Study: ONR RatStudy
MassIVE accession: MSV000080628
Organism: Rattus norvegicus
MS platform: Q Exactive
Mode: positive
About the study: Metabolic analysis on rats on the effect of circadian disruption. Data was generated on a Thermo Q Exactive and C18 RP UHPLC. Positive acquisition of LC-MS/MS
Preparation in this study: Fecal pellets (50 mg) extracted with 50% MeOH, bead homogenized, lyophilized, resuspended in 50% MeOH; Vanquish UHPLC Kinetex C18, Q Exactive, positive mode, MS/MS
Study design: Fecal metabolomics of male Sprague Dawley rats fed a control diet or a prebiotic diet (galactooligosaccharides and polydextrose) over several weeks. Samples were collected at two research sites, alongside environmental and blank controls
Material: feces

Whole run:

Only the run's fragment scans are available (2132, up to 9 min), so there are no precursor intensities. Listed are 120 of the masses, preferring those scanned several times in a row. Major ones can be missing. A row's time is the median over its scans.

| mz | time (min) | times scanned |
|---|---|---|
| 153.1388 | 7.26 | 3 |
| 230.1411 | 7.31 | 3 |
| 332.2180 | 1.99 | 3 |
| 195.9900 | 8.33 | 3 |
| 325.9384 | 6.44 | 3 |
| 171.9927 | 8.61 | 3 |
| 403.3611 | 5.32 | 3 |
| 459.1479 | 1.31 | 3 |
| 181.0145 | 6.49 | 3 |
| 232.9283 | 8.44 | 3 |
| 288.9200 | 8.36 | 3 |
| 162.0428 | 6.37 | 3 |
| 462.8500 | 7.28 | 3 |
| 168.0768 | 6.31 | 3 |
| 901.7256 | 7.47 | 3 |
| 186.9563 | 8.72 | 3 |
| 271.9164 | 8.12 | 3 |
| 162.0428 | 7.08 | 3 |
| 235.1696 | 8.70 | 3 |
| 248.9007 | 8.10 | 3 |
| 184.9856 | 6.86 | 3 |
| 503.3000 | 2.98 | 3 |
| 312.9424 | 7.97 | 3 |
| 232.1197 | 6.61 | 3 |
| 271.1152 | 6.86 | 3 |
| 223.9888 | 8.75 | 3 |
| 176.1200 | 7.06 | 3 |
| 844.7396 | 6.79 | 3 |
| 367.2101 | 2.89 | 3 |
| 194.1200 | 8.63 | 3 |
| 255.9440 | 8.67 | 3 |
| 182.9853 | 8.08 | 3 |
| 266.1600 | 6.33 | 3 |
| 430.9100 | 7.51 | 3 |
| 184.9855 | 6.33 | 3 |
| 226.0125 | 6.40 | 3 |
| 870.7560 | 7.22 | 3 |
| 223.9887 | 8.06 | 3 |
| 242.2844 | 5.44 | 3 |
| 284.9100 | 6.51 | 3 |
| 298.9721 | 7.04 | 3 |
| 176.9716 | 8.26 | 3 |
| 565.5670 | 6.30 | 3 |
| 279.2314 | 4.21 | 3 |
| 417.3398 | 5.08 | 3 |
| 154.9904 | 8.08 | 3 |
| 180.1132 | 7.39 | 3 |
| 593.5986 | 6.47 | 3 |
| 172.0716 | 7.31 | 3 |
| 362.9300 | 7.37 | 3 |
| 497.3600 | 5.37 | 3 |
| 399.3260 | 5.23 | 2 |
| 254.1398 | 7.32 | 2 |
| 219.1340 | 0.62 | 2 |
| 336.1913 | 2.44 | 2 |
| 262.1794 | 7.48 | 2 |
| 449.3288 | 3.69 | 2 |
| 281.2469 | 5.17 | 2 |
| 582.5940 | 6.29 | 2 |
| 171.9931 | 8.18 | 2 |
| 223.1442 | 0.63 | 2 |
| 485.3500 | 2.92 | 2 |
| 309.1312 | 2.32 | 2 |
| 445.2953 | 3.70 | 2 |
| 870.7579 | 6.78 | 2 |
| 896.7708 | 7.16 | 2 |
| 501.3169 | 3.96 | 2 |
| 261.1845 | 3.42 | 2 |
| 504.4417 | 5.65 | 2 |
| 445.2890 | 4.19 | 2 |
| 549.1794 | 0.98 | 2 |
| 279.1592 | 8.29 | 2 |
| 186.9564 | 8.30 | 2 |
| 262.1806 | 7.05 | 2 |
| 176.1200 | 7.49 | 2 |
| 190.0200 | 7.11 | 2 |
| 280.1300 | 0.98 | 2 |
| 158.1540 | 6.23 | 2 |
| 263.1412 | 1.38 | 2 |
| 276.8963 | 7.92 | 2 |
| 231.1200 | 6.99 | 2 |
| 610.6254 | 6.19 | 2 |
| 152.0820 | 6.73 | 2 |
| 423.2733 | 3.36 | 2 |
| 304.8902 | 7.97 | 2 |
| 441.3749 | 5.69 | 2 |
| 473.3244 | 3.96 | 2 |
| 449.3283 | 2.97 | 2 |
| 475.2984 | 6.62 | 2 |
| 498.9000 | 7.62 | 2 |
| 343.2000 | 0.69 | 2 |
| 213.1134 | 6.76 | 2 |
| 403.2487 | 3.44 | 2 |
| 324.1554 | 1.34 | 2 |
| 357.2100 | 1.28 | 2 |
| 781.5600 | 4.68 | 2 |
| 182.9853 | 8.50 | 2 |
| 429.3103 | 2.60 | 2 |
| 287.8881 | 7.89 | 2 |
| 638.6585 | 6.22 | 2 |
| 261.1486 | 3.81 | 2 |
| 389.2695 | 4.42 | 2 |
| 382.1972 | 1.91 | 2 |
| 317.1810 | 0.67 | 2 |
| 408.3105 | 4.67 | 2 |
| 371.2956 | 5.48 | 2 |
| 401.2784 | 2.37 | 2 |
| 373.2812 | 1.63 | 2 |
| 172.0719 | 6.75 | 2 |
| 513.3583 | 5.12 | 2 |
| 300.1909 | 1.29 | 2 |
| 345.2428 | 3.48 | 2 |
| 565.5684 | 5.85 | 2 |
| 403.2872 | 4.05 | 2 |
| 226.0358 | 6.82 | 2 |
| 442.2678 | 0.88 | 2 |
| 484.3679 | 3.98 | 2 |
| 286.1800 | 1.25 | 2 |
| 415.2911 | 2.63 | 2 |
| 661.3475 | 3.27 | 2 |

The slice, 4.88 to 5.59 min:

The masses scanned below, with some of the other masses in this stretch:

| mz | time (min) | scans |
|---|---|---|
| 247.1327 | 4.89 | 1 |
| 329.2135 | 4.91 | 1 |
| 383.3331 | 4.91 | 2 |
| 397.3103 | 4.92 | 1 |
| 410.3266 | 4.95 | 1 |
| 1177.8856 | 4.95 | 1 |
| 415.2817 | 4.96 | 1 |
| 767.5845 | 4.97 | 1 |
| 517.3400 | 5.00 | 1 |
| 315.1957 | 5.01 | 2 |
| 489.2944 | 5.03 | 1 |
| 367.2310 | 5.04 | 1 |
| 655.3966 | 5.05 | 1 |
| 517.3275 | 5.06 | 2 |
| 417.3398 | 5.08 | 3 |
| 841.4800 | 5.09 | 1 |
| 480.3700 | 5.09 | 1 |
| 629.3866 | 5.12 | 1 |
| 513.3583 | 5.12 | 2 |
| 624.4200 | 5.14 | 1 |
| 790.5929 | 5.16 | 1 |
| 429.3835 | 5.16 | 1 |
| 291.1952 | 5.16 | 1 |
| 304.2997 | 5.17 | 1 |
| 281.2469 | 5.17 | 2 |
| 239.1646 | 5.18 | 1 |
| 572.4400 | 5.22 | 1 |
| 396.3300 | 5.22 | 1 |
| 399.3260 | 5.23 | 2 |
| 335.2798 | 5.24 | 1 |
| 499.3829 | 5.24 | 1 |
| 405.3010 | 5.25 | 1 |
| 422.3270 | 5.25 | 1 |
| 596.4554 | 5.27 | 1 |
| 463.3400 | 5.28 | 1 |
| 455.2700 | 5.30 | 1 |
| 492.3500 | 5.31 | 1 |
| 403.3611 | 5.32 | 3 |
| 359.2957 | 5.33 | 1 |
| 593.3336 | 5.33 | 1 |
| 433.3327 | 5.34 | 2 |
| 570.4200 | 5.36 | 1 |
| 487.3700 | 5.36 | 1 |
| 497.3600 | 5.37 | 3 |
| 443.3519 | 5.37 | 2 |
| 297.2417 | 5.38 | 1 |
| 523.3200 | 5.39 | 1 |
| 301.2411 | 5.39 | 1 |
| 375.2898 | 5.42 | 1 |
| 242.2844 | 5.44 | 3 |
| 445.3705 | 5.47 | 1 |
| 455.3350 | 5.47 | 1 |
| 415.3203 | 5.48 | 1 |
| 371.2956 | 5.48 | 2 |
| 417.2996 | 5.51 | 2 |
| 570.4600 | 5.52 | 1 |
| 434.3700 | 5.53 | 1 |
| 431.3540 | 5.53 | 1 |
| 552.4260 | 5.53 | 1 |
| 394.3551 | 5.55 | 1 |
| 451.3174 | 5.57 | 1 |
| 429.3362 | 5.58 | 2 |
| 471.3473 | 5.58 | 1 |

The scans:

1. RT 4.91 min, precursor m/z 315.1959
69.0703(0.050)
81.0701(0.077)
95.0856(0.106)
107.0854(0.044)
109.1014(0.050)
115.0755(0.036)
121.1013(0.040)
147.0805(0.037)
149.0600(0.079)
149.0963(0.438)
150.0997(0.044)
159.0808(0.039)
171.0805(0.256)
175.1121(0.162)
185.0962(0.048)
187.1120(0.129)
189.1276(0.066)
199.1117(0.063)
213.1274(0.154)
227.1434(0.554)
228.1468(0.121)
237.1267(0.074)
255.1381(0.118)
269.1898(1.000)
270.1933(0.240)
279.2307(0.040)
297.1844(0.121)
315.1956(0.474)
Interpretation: Tentatively CC(C)c1ccc2c(c1)C(=O)CC1C(C)(C(=O)O)CCCC21C or a related isomer (C20H26O3, [M+H]+).
Structure candidates for C20H26O3 [M+H]+, most likely first: 49% CC(C)c1ccc2c(c1)C(=O)CC1C(C)(C(=O)O)CCCC21C | 6% CC(C)c1cc2c(cc1O)C1(C)CCCC3(C)C(=O)OC(C2)C31 | 4% CC(C)c1cc2c(cc1O)C13CCCC(C)(COC1=O)C3CC2 | 41% something else
Fragment ions: 69.0703 = C5H9+ | 81.0701 = C6H9+ | 95.0856 = C7H11+ | 107.0854 = C8H11+ | 109.1014 = C8H13+ | 149.0600 = C9H9O2+ (loss of C11H18O) | 149.0963 = C10H13O+ (loss of C10H14O2) | 171.0805 = C12H11O+ (loss of C8H16O2) | 175.1121 = C12H15O+ (loss of C8H12O2) | 185.0962 = C13H13O+ (loss of C7H14O2) | 187.1120 = C13H15O+ (loss of C7H12O2) | 189.1276 = C13H17O+ (loss of C7H10O2) | 199.1117 = C14H15O+ (loss of C6H12O2) | 213.1274 = C15H17O+ (loss of C5H10O2) | 227.1434 = C16H19O+ (loss of C4H8O2) | 237.1267 = C17H17O+ | 255.1381 = C17H19O2+ (loss of C3H8O) | 269.1898 = C19H25O+ (loss of CH2O2) | 297.1844 = C20H25O2+ (loss of H2O) | 315.1956 = precursor

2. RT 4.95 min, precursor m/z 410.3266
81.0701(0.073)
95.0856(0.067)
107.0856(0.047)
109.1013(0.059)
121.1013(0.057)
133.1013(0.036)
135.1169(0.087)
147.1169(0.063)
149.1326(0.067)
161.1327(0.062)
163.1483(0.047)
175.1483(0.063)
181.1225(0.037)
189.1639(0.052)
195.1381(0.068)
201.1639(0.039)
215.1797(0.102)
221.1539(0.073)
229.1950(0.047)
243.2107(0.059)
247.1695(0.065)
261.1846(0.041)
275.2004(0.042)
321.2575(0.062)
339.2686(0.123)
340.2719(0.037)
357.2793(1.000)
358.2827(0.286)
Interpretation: [M+NH4]+, C24H40O4, CC(CCC(=O)O)C1CCC2C3CCC4CC(O)CCC4(C)C3CC(O)C12C, Deoxycholic acid [level 2] The spectrum does not separate it from ChenoDeoxyCholic acid (CC(CCC(=O)O)C1CCC2C3C(O)CC4CC(O)CCC4(C)C3CCC12C). Compound class: Lipids and lipid-like molecules > Steroids and steroid derivatives.
Fragment ions: 81.0701 = C6H9+ | 95.0856 = C7H11+ | 107.0856 = C8H11+ | 109.1013 = C8H13+ | 121.1013 = C9H13+ | 133.1013 = C10H13+ | 135.1169 = C10H15+ | 147.1169 = C11H15+ | 149.1326 = C11H17+ | 161.1327 = C12H17+ | 163.1483 = C12H19+ | 175.1483 = C13H19+ | 181.1225 = C11H17O2+ | 189.1639 = C14H21+ | 195.1381 = C12H19O2+ | 201.1639 = C15H21+ | 215.1797 = C16H23+ | 221.1539 = C14H21O2+ (loss of C10H23NO2) | 321.2575 = C24H33+ | 339.2686 = C24H35O+ | 357.2793 = C24H37O2+ (loss of 2 H2O + NH3)

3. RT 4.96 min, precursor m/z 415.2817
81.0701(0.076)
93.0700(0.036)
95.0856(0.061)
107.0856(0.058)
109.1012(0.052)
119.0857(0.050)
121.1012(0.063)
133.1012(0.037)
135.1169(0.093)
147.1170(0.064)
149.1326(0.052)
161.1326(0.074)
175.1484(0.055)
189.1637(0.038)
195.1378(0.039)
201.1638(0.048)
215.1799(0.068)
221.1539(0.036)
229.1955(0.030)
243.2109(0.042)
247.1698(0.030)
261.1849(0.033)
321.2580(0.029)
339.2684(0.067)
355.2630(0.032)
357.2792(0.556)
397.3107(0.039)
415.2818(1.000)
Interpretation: Appears at about the same time as scan 2, and the two masses fit one molecule, C24H40O4, as [M+NH4]+ there and [M+Na]+ here. Going by this scan only: [M+Na]+ of C24H40O4; probably ChenoDeoxyCholic acid, CC(CCC(=O)O)C1CCC2C3C(O)CC4CC(O)CCC4(C)C3CCC12C or a near isomer. Class: Steroids and steroid derivatives.
Fragment ions: 81.0701 = C6H9+ | 93.0700 = C7H9+ | 95.0856 = C7H11+ | 107.0856 = C8H11+ | 109.1012 = C8H13+ | 119.0857 = C9H11+ | 121.1012 = C9H13+ | 133.1012 = C10H13+ | 135.1169 = C10H15+ | 147.1170 = C11H15+ | 149.1326 = C11H17+ | 161.1326 = C12H17+ | 175.1484 = C13H19+ | 189.1637 = C14H21+ | 195.1378 = C12H19O2+ | 201.1638 = C15H21+ | 215.1799 = C16H23+ | 221.1539 = C14H21O2+ (loss of C10H19NaO2) | 229.1955 = C17H25+ (loss of C7H15NaO4) | 243.2109 = C18H27+ (loss of C6H13NaO4) | 247.1698 = C16H23O2+ (loss of C8H17NaO2) | 261.1849 = C17H25O2+ (loss of C7H15NaO2) | 321.2580 = C24H33+ | 339.2684 = C24H35O+ | 357.2792 = C24H37O2+ | 415.2818 = precursor

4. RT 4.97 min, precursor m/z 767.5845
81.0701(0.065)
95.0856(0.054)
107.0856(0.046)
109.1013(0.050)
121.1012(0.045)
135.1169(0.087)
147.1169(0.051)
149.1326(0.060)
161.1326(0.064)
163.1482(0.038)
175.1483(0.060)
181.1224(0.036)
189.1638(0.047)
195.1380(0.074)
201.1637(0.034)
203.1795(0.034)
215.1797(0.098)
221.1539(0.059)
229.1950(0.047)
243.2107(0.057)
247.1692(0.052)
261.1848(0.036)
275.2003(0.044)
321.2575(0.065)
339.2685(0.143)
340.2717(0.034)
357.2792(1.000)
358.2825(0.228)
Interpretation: Tentatively CC(CCC(=O)OC1CCC2(C)C(CCC3C2CC(O)C2(C)C(C(C)CCC(=O)O)CCC32)C1)C1CCC2C3CCC4CC(O)CCC4(C)C3CC(O)C12C or a related isomer (C48H78O7, [M+H]+). Class: Steroids and steroid derivatives.
Fragment ions: 81.0701 = C6H9+ | 95.0856 = C7H11+ | 107.0856 = C8H11+ | 109.1013 = C8H13+ | 121.1012 = C9H13+ | 135.1169 = C10H15+ | 147.1169 = C11H15+ | 149.1326 = C11H17+ | 161.1326 = C12H17+ | 175.1483 = C13H19+ | 189.1638 = C14H21+ | 195.1380 = C12H19O2+ | 215.1797 = C16H23+ | 221.1539 = C14H21O2+ | 229.1950 = C17H25+ | 243.2107 = C18H27+ | 247.1692 = C16H23O2+ | 275.2003 = C18H27O2+ | 321.2575 = C24H33+ | 339.2685 = C24H35O+ | 357.2792 = C24H37O2+

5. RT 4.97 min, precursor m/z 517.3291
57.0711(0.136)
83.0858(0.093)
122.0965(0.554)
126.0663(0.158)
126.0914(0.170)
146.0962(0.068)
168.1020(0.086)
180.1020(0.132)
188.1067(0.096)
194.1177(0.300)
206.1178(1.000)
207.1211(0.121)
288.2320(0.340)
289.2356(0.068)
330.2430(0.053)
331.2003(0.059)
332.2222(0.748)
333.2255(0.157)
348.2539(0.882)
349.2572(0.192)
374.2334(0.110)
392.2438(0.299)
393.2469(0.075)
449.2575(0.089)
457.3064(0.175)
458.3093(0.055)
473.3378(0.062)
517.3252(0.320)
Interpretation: Best ion formula, uncertain: C29H45N2O6+.
Fragment ions: 83.0858 = C6H11+ | 122.0965 = C8H12N+ | 126.0914 = C7H12NO+ | 146.0962 = C10H12N+ | 168.1020 = C9H14NO2+ | 180.1020 = C10H14NO2+ | 188.1067 = C12H14NO+ | 194.1177 = C11H16NO2+ | 206.1178 = C12H16NO2+ | 288.2320 = C19H30NO+ | 330.2430 = C21H32NO2+ (loss of C8H13NO4) | 331.2003 = C19H27N2O3+ (loss of C10H18O3) | 332.2222 = C20H30NO3+ (loss of C9H15NO3) | 348.2539 = C21H34NO3+ (loss of C8H11NO3) | 374.2334 = C22H32NO4+ (loss of C7H13NO2) | 392.2438 = C22H34NO5+ (loss of C7H11NO) | 457.3064 = C27H41N2O4+ (loss of C2H4O2) | 473.3378 = C28H45N2O4+ (loss of CO2) | 517.3252 = precursor

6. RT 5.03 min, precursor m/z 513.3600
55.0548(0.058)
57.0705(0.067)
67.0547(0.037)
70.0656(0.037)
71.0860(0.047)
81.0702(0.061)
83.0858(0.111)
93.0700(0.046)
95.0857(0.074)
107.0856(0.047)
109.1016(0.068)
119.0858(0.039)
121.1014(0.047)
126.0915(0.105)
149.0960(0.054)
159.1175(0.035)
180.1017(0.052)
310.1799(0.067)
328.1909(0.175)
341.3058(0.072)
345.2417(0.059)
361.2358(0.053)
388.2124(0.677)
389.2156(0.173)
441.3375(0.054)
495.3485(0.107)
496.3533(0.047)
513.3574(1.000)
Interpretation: Best ion formula, uncertain: C32H49O5+. A better scan would help confirm this.

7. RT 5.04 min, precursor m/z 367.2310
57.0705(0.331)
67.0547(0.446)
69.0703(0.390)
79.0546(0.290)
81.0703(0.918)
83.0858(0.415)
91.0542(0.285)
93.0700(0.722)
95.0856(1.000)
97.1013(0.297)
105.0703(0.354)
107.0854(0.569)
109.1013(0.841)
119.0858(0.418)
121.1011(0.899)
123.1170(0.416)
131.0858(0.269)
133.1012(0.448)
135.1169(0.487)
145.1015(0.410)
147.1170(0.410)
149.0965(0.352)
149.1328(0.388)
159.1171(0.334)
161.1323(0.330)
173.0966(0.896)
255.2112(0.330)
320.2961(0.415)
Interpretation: By mass alone: 161.1323 C12H17+, 159.1171 C12H15+, 149.1328 C11H17+, 149.0965 C10H13O+, 147.1170 C11H15+, 145.1015 C11H13+, 135.1169 C10H15+, 133.1012 C10H13+, 131.0858 C10H11+, 123.1170 C9H15+, 121.1011 C9H13+, 119.0858 C9H11+, 109.1013 C8H13+, 107.0854 C8H11+, 105.0703 C8H9+, 97.1013 C7H13+, 95.0856 C7H11+, 93.0700 C7H9+, 91.0542 C7H7+, 83.0858 C6H11+, 81.0703 C6H9+, 79.0546 C6H7+, 69.0703 C5H9+, 67.0547 C5H7+, 57.0705 C4H9+. Tentative formulas, best first: C17H35O8+ 0.39. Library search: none.

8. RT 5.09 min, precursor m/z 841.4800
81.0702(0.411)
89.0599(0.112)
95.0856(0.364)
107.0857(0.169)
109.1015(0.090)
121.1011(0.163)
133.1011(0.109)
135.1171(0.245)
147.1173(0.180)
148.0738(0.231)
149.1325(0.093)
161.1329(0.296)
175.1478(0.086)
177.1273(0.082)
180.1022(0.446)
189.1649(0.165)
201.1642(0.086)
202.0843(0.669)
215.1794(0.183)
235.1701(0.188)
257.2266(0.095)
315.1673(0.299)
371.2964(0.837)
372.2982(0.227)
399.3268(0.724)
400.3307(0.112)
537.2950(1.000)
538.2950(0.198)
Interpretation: By mass alone: 161.1329 C12H17+, 149.1325 C11H17+, 147.1173 C11H15+, 135.1171 C10H15+, 133.1011 C10H13+, 121.1011 C9H13+, 109.1015 C8H13+, 107.0857 C8H11+, 95.0856 C7H11+, 89.0599 C4H9O2+, 81.0702 C6H9+. No formula scored well. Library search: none.

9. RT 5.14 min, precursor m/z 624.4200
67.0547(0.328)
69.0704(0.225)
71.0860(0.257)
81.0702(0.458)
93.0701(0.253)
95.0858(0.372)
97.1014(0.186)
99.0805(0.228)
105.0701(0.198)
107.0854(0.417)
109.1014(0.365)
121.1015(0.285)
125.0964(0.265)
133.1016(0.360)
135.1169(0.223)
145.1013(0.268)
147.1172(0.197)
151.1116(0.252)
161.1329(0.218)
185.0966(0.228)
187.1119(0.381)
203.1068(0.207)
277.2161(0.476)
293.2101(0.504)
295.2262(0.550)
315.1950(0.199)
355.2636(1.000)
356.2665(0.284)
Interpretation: By mass alone: 161.1329 C12H17+, 147.1172 C11H15+, 145.1013 C11H13+, 135.1169 C10H15+, 133.1016 C10H13+, 125.0964 C8H13O+, 121.1015 C9H13+, 109.1014 C8H13+, 107.0854 C8H11+, 105.0701 C8H9+, 97.1014 C7H13+, 95.0858 C7H11+, 93.0701 C7H9+, 81.0702 C6H9+, 71.0860 C5H11+, 69.0704 C5H9+, 67.0547 C5H7+. Tentative formulas, best first: C33H58N3O8+ 0.09. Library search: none.

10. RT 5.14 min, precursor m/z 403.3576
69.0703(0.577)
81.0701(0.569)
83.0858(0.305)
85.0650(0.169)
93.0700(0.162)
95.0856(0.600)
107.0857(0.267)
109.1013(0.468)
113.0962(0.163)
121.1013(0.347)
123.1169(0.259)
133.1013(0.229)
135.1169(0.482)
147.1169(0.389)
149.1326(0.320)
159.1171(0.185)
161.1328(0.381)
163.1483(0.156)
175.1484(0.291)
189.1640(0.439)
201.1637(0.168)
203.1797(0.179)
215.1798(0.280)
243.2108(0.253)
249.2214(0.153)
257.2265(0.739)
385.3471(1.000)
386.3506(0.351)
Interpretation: The ion is C27H47O2+. Class: Steroids and steroid derivatives.
Fragment ions: 69.0703 = C5H9+ | 81.0701 = C6H9+ | 83.0858 = C6H11+ | 85.0650 = C5H9O+ | 93.0700 = C7H9+ | 95.0856 = C7H11+ | 107.0857 = C8H11+ | 109.1013 = C8H13+ | 113.0962 = C7H13O+ | 121.1013 = C9H13+ | 123.1169 = C9H15+ | 133.1013 = C10H13+ | 135.1169 = C10H15+ | 147.1169 = C11H15+ | 149.1326 = C11H17+ | 159.1171 = C12H15+ | 161.1328 = C12H17+ | 163.1483 = C12H19+ | 175.1484 = C13H19+ | 189.1640 = C14H21+ | 201.1637 = C15H21+ | 203.1797 = C15H23+ | 215.1798 = C16H23+ (loss of C11H24O2) | 243.2108 = C18H27+ (loss of C9H20O2) | 249.2214 = C17H29O+ (loss of C10H18O) | 257.2265 = C19H29+ (loss of C8H18O2) | 385.3471 = C27H45O+ (loss of H2O)

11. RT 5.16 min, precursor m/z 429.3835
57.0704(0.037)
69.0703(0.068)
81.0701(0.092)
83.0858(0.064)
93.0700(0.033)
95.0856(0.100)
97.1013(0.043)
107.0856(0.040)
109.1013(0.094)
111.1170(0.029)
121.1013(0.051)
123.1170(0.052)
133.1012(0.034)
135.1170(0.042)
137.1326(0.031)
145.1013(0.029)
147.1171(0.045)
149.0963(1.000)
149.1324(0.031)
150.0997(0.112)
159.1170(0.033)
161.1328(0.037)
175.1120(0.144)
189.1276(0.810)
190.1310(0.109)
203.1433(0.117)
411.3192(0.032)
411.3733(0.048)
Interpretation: By mass alone: 123.1170 C9H15+, 121.1013 C9H13+, 109.1013 C8H13+, 95.0856 C7H11+, 83.0858 C6H11+, 81.0701 C6H9+, 69.0703 C5H9+. No formula scored well. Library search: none.

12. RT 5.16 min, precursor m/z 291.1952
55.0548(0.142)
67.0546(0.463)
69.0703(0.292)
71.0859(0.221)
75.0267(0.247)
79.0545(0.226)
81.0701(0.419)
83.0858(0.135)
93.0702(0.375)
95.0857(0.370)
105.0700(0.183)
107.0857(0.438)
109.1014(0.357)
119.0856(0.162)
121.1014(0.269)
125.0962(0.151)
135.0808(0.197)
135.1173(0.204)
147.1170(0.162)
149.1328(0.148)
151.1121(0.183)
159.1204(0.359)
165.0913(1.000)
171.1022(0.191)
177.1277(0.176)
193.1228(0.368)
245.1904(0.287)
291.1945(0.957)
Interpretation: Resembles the [M+H-H2O]+ spectrum of FA 18:3;O (m/z 277.2162); the precursor differs by +O -H2. Ion formula C18H27O3+. Treat the relationship as a lead only.
Fragment ions: 55.0548 = C4H7+ | 67.0546 = C5H7+ | 69.0703 = C5H9+ | 71.0859 = C5H11+ | 79.0545 = C6H7+ | 81.0701 = C6H9+ | 83.0858 = C6H11+ | 93.0702 = C7H9+ (loss of C11H18O3) | 95.0857 = C7H11+ (loss of C11H16O3) | 105.0700 = C8H9+ (loss of C10H18O3) | 107.0857 = C8H11+ (loss of C10H16O3) | 109.1014 = C8H13+ (loss of C10H14O3) | 119.0856 = C9H11+ (loss of C9H16O3) | 121.1014 = C9H13+ (loss of C9H14O3) | 135.0808 = C9H11O+ (loss of C9H16O2) | 135.1173 = C10H15+ (loss of C8H12O3) | 147.1170 = C11H15+ (loss of C7H12O3) | 149.1328 = C11H17+ (loss of C7H10O3) | 151.1121 = C10H15O+ (loss of C8H12O2) | 165.0913 = C10H13O2+ (loss of C8H14O) | 177.1277 = C12H17O+ (loss of C6H10O2) | 193.1228 = C12H17O2+ (loss of C6H10O) | 291.1945 = precursor

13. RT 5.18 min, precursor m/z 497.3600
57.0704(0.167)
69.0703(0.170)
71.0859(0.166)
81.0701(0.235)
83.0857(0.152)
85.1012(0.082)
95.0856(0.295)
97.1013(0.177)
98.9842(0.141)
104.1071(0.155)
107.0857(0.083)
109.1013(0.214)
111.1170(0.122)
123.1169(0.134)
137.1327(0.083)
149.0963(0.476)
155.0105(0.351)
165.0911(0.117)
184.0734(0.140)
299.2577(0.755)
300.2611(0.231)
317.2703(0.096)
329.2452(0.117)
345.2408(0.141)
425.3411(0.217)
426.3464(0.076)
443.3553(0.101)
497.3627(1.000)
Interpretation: Best ion formula, uncertain: C30H50NaO4+. A better scan would help confirm this.
Fragment ions: 57.0704 = C4H9+ | 69.0703 = C5H9+ | 71.0859 = C5H11+ | 81.0701 = C6H9+ | 83.0857 = C6H11+ | 85.1012 = C6H13+ | 95.0856 = C7H11+ | 97.1013 = C7H13+ | 107.0857 = C8H11+ | 109.1013 = C8H13+ | 111.1170 = C8H15+ | 123.1169 = C9H15+ | 137.1327 = C10H17+ | 149.0963 = C10H13O+ | 165.0911 = C10H13O2+ | 299.2577 = C18H35O3+ (loss of C12H15NaO) | 317.2703 = C18H37O4+ (loss of C12H13Na) | 329.2452 = C20H34NaO2+ (loss of C10H16O2) | 497.3627 = precursor

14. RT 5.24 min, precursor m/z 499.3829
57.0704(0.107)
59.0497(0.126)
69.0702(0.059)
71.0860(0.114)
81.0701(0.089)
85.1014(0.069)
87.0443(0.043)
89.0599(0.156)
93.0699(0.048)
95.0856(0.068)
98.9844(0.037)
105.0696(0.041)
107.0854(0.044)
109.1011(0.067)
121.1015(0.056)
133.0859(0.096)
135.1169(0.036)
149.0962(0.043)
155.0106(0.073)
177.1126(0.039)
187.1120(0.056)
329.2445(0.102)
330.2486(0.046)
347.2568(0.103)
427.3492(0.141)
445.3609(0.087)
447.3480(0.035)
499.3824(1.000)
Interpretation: By mass alone: 135.1169 C10H15+, 121.1015 C9H13+, 109.1011 C8H13+, 107.0854 C8H11+, 105.0696 C8H9+, 95.0856 C7H11+, 93.0699 C7H9+, 89.0599 C4H9O2+, 87.0443 C4H7O2+, 85.1014 C6H13+, 81.0701 C6H9+, 71.0860 C5H11+, 69.0702 C5H9+, 59.0497 C3H7O+, 57.0704 C4H9+. No formula scored well. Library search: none.

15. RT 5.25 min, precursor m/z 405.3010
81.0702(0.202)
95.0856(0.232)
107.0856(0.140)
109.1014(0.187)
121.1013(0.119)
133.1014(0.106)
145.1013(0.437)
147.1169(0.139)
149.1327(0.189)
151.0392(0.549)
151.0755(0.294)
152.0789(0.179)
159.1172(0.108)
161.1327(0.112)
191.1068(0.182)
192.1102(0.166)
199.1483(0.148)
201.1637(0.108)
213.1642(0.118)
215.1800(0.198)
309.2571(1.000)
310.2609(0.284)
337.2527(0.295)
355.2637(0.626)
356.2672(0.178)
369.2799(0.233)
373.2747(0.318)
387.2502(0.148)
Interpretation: Tentative: methyl (3alpha)-3-hydroxy-12-oxocholan-24-oate (C25H40O4, [M+H]+), COC(=O)CCC(C)C1CCC2C3CCC4CC(O)CCC4(C)C3CC(=O)C12C, or a close isomer. Compound class: Steroids and steroid derivatives.
Fragment ions: 81.0702 = C6H9+ | 95.0856 = C7H11+ | 107.0856 = C8H11+ | 109.1014 = C8H13+ | 121.1013 = C9H13+ | 133.1014 = C10H13+ | 145.1013 = C11H13+ | 147.1169 = C11H15+ | 149.1327 = C11H17+ | 159.1172 = C12H15+ | 161.1327 = C12H17+ | 199.1483 = C15H19+ | 201.1637 = C15H21+ | 213.1642 = C16H21+ (loss of C9H20O4) | 215.1800 = C16H23+ (loss of C9H18O4) | 309.2571 = C23H33+ | 337.2527 = C24H33O+ | 355.2637 = C24H35O2+ | 369.2799 = C25H37O2+ (loss of 2 H2O) | 373.2747 = C24H37O3+ (loss of CH4O)

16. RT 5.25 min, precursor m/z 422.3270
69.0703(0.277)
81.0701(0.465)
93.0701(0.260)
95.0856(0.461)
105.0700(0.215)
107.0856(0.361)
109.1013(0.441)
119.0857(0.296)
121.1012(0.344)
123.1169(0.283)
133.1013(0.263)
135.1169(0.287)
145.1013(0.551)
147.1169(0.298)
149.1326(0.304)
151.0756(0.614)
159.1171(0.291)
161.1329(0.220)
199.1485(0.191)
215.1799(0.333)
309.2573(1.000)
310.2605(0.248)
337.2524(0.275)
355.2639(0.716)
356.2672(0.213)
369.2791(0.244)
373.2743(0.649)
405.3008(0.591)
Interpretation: Comes out with scan 15, and the two masses fit one molecule, C25H40O4, as [M+H]+ there and [M+NH4]+ here. [M+NH4]+ of C25H40O4; probably methyl (3alpha)-3-hydroxy-12-oxocholan-24-oate, COC(=O)CCC(C)C1CCC2C3CCC4CC(O)CCC4(C)C3CC(=O)C12C or a near isomer. Class: Steroids and steroid derivatives.
Structure candidates for C25H40O4 [M+NH4]+, most likely first: 34% methyl (3alpha)-3-hydroxy-12-oxocholan-24-oate, COC(=O)CCC(C)C1CCC2C3CCC4CC(O)CCC4(C)C3CC(=O)C12C | 9% COC1CCC2(C)C(CCC3C2CC(=O)C2(C)C(C(C)CCC(=O)O)CCC32)C1 | 3% COC(=O)CCC(C)C1CCC2C3CCC4CCCCC4(C)C3C(O)C(=O)C12C | 54% something else
Fragment ions: 69.0703 = C5H9+ | 81.0701 = C6H9+ | 93.0701 = C7H9+ | 95.0856 = C7H11+ | 105.0700 = C8H9+ | 107.0856 = C8H11+ | 109.1013 = C8H13+ | 119.0857 = C9H11+ | 121.1012 = C9H13+ | 123.1169 = C9H15+ | 133.1013 = C10H13+ | 135.1169 = C10H15+ | 145.1013 = C11H13+ | 147.1169 = C11H15+ | 149.1326 = C11H17+ | 151.0756 = C9H11O2+ | 159.1171 = C12H15+ | 161.1329 = C12H17+ | 199.1485 = C15H19+ | 215.1799 = C16H23+ | 309.2573 = C23H33+ | 337.2524 = C24H33O+ | 355.2639 = C24H35O2+ | 369.2791 = C25H37O2+ (loss of 2 H2O + NH3) | 373.2743 = C24H37O3+ | 405.3008 = C25H41O4+ (loss of NH3)

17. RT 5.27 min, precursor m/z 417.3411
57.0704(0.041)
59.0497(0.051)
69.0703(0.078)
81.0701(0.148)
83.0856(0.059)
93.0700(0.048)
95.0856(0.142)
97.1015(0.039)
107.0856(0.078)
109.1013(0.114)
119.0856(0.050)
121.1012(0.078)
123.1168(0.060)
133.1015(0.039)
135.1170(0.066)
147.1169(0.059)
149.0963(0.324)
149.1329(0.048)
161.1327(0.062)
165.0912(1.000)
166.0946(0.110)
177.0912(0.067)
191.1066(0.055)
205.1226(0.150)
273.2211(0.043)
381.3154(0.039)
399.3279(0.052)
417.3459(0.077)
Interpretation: By mass alone: 161.1327 C12H17+, 147.1169 C11H15+, 135.1170 C10H15+, 123.1168 C9H15+, 121.1012 C9H13+, 119.0856 C9H11+, 109.1013 C8H13+, 107.0856 C8H11+, 95.0856 C7H11+, 83.0856 C6H11+, 81.0701 C6H9+, 69.0703 C5H9+, 59.0497 C3H7O+. Tentative formulas, best first: C24H49O3S+ 0.20. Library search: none.

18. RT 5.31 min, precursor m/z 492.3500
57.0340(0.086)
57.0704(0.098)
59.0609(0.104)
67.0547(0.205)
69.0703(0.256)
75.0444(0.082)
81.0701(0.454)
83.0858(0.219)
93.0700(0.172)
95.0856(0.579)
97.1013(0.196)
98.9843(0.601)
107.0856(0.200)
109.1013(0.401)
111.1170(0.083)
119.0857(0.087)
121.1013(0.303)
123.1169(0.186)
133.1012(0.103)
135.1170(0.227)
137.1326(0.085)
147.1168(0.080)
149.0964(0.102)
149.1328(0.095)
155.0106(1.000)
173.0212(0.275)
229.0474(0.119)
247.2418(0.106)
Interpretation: By mass alone: 149.1328 C11H17+, 147.1168 C11H15+, 137.1326 C10H17+, 135.1170 C10H15+, 133.1012 C10H13+, 123.1169 C9H15+, 121.1013 C9H13+, 119.0857 C9H11+, 111.1170 C8H15+, 109.1013 C8H13+, 107.0856 C8H11+, 97.1013 C7H13+, 95.0856 C7H11+, 93.0700 C7H9+, 83.0858 C6H11+, 81.0701 C6H9+, 75.0444 C3H7O2+, 69.0703 C5H9+, 67.0547 C5H7+, 59.0609 C2H7N2+, 57.0704 C4H9+, 57.0340 C3H5O+. No formula scored well. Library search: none.

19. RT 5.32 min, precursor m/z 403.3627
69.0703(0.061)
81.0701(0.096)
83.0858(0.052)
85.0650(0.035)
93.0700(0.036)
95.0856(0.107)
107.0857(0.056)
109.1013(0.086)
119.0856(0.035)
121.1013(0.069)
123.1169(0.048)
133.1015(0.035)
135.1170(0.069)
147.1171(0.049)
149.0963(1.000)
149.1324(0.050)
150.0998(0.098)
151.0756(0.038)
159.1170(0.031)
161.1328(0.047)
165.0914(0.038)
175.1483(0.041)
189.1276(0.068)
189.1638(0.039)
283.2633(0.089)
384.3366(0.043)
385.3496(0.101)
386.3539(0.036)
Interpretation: By mass alone: 149.1324 C11H17+, 135.1170 C10H15+, 121.1013 C9H13+, 109.1013 C8H13+, 107.0857 C8H11+, 95.0856 C7H11+, 83.0858 C6H11+, 81.0701 C6H9+, 69.0703 C5H9+. No formula scored well. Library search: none.

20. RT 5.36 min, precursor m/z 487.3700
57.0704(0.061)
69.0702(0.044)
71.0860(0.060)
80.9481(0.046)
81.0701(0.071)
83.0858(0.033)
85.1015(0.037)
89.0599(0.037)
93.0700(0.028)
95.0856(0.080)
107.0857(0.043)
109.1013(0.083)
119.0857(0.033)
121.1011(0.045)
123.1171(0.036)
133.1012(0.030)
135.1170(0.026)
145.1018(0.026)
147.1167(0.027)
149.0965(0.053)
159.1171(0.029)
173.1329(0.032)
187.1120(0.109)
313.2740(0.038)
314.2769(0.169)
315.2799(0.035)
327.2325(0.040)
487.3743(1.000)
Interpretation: By mass alone: 173.1329 C13H17+, 159.1171 C12H15+, 149.0965 C10H13O+, 147.1167 C11H15+, 145.1018 C11H13+, 135.1170 C10H15+, 133.1012 C10H13+, 123.1171 C9H15+, 121.1011 C9H13+, 119.0857 C9H11+, 109.1013 C8H13+, 107.0857 C8H11+, 95.0856 C7H11+, 93.0700 C7H9+, 89.0599 C4H9O2+, 85.1015 C6H13+, 83.0858 C6H11+, 81.0701 C6H9+, 71.0860 C5H11+, 69.0702 C5H9+, 57.0704 C4H9+. No formula scored well. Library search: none.

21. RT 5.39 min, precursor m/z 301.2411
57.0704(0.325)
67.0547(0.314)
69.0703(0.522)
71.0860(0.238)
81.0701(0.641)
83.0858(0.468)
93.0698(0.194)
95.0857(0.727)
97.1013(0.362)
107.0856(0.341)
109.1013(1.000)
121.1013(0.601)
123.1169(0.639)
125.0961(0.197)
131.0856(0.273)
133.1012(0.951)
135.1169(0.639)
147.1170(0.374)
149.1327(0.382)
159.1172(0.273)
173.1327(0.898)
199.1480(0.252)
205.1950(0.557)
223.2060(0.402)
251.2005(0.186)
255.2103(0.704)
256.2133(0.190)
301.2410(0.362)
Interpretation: By mass alone: 123.1169 C9H15+, 109.1013 C8H13+, 97.1013 C7H13+, 95.0857 C7H11+, 93.0698 C7H9+, 83.0858 C6H11+, 81.0701 C6H9+, 71.0860 C5H11+, 69.0703 C5H9+, 67.0547 C5H7+, 57.0704 C4H9+. No formula scored well. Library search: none.

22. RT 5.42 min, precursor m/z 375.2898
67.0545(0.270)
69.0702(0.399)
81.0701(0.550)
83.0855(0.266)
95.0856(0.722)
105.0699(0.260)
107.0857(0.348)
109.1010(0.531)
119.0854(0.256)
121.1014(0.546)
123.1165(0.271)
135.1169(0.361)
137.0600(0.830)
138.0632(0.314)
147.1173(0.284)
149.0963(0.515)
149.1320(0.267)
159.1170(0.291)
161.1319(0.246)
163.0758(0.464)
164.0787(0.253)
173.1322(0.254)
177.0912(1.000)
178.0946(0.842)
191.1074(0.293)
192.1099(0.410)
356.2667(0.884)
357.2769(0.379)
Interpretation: The ion is C24H39O3+.
Fragment ions: 67.0545 = C5H7+ | 69.0702 = C5H9+ | 81.0701 = C6H9+ | 83.0855 = C6H11+ | 95.0856 = C7H11+ | 105.0699 = C8H9+ | 107.0857 = C8H11+ | 109.1010 = C8H13+ | 119.0854 = C9H11+ | 121.1014 = C9H13+ | 123.1165 = C9H15+ | 135.1169 = C10H15+ | 137.0600 = C8H9O2+ | 147.1173 = C11H15+ | 149.0963 = C10H13O+ | 149.1320 = C11H17+ | 159.1170 = C12H15+ | 161.1319 = C12H17+ | 163.0758 = C10H11O2+ | 173.1322 = C13H17+ | 177.0912 = C11H13O2+ (loss of C13H26O) | 191.1074 = C12H15O2+ (loss of C12H24O) | 357.2769 = C24H37O2+ (loss of H2O)

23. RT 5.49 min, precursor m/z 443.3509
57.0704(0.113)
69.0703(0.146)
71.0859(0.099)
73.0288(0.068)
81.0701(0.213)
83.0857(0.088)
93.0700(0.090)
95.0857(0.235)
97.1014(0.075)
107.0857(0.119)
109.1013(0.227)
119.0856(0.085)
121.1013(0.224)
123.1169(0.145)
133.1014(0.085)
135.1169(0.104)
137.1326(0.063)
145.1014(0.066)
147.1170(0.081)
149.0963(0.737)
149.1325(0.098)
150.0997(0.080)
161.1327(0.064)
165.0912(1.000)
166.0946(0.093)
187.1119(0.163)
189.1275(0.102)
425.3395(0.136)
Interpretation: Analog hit: 11-oxo-alpha-amyrin | CC1CCC2(C)CCC3(C)C(=CC(=O)C4C5(C)CCC(O)C(C)(C)C5CCC43C)C2C1C | [M+H]+ | delta +1.9793 | +O -CH2. Likely C29H46O3, observed as [M+H]+. The formula is firmer than the structure.
Fragment ions: 57.0704 = C4H9+ | 69.0703 = C5H9+ | 81.0701 = C6H9+ | 83.0857 = C6H11+ | 93.0700 = C7H9+ | 95.0857 = C7H11+ | 107.0857 = C8H11+ | 109.1013 = C8H13+ | 119.0856 = C9H11+ | 121.1013 = C9H13+ | 123.1169 = C9H15+ | 133.1014 = C10H13+ | 135.1169 = C10H15+ | 137.1326 = C10H17+ | 145.1014 = C11H13+ | 147.1170 = C11H15+ | 149.0963 = C10H13O+ | 149.1325 = C11H17+ | 161.1327 = C12H17+ | 165.0912 = C10H13O2+ | 189.1275 = C13H17O+

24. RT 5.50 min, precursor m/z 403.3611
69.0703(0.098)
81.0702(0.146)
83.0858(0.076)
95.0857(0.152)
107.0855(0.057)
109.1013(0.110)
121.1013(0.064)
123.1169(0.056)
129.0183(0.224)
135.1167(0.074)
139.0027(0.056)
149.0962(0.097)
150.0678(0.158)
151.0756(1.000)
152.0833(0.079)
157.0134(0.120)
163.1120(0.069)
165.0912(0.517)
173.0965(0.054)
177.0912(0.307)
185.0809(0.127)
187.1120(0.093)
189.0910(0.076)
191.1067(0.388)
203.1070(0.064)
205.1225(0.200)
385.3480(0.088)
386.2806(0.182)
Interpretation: By mass alone: 135.1167 C10H15+, 123.1169 C9H15+, 121.1013 C9H13+, 109.1013 C8H13+, 107.0855 C8H11+, 95.0857 C7H11+, 83.0858 C6H11+, 81.0702 C6H9+, 69.0703 C5H9+. No formula scored well. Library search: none.

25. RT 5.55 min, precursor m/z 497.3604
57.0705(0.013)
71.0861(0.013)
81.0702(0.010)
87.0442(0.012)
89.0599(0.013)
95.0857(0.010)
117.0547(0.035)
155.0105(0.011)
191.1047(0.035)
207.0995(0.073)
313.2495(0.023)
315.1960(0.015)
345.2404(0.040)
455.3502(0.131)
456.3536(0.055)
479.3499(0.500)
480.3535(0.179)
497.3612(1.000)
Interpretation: Best ion formula, uncertain: C30H50NaO4+. A better scan would help confirm this.
Structure candidates for C30H50O4 [M+Na]+, most likely first: 12% CC(C)=CCCC(C)=CC(O)CC(C)=CCCC1(C)C(CCCO)C(=C(C)C=O)CCC1(C)O | 6% Isoiridogermanal, CC(C)=CCCC(C)=CCC(O)C(C)=CCCC1(C)C(CCCO)C(=C(C)C=O)CCC1(C)O | 82% something else
Fragment ions: 117.0547 = C5H9O3+ | 191.1047 = C10H16NaO2+ | 207.0995 = C10H16NaO3+ | 313.2495 = C20H34NaO+ (loss of C10H16O3) | 345.2404 = C20H34NaO3+ (loss of C10H16O) | 455.3502 = C28H48NaO3+ (loss of C2H2O) | 479.3499 = C30H48NaO3+ (loss of H2O) | 497.3612 = precursor

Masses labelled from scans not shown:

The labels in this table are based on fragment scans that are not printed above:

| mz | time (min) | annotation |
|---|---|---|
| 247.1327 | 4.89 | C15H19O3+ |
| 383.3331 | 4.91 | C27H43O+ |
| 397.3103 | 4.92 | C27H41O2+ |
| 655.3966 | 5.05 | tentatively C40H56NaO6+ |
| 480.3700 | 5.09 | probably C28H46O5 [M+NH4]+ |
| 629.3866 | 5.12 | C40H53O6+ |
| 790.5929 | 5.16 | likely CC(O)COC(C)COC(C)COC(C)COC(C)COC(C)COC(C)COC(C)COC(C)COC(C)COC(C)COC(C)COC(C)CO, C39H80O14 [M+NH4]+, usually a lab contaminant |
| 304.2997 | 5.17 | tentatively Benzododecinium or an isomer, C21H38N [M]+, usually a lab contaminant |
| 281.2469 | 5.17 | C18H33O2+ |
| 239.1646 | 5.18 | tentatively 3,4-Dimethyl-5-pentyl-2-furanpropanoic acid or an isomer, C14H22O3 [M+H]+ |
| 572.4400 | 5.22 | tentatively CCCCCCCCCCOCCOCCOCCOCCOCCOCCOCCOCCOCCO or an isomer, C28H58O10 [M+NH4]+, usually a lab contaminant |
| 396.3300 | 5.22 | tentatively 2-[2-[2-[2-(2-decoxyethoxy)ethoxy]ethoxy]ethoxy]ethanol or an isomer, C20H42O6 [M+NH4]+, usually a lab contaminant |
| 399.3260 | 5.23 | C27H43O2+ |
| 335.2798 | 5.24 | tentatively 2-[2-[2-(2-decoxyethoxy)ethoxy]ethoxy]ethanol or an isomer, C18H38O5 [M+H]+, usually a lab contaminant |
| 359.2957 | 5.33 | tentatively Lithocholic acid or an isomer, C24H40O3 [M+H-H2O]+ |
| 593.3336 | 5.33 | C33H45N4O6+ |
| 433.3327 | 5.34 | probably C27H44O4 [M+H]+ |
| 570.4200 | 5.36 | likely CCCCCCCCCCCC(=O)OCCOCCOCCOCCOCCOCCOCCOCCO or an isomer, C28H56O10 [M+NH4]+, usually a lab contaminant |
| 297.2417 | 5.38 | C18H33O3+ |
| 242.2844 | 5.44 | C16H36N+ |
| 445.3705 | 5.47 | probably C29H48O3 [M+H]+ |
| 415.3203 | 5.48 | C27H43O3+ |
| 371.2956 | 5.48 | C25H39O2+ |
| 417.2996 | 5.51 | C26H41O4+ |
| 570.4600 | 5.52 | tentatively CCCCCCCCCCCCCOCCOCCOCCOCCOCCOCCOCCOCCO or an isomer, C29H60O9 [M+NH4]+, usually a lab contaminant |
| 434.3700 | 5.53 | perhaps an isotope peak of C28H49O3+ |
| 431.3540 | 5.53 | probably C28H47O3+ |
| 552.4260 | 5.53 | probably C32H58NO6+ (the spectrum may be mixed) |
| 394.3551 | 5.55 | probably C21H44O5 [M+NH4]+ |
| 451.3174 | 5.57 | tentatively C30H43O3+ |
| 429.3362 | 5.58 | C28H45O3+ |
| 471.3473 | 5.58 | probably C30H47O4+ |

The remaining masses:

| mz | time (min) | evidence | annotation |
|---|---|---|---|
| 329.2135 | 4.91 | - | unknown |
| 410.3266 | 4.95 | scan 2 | putatively Deoxycholic acid or an isomer, C24H40O4 [M+NH4]+ |
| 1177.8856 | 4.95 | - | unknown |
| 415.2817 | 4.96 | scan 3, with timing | likely ChenoDeoxyCholic acid or an isomer, C24H40O4 [M+Na]+, though it may just be [M+Na]+ of the molecule that gives 410.3266 (putatively Deoxycholic acid or an isomer) |
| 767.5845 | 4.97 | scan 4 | tentatively CC(CCC(=O)OC1CCC2(C)C(CCC3C2CC(O)C2(C)C(C(C)CCC(=O)O)CCC32)C1)C1CCC2C3CCC4CC(O)CCC4(C)C3CC(O)C12C or an isomer, C48H78O7 [M+H]+ |
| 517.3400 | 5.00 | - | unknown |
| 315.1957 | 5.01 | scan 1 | tentatively CC(C)c1ccc2c(c1)C(=O)CC1C(C)(C(=O)O)CCCC21C or an isomer, C20H26O3 [M+H]+ |
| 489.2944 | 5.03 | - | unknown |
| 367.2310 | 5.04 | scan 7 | unknown |
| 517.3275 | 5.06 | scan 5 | tentatively C29H45N2O6+ |
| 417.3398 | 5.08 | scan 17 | unknown |
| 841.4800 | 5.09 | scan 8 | unknown |
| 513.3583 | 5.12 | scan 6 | tentatively C32H49O5+ |
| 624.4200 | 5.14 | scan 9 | unknown |
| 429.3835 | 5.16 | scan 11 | unknown |
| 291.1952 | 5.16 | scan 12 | C18H27O3+ |
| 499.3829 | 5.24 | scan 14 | unknown |
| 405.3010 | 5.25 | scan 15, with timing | probably [M+H]+ of the molecule that gives 422.3270 (C25H40O4) |
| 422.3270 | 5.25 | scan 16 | likely methyl (3alpha)-3-hydroxy-12-oxocholan-24-oate or an isomer, C25H40O4 [M+NH4]+ |
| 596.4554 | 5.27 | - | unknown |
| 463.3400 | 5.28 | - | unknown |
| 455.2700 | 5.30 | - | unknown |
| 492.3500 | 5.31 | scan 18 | unknown |
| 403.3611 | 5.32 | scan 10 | C27H47O2+ |
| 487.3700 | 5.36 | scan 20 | unknown |
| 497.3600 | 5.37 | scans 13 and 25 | tentatively C30H50NaO4+ |
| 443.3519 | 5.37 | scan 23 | probably C29H46O3 [M+H]+ |
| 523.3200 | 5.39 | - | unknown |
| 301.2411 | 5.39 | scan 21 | unknown |
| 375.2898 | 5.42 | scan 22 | C24H39O3+ |
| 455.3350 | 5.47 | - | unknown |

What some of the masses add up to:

- At 5.25 min, 2 masses probably come from one molecule, likely methyl (3alpha)-3-hydroxy-12-oxocholan-24-oate or an isomer (C25H40O4): 422.3270 [M+NH4]+ and 405.3010 [M+H]+.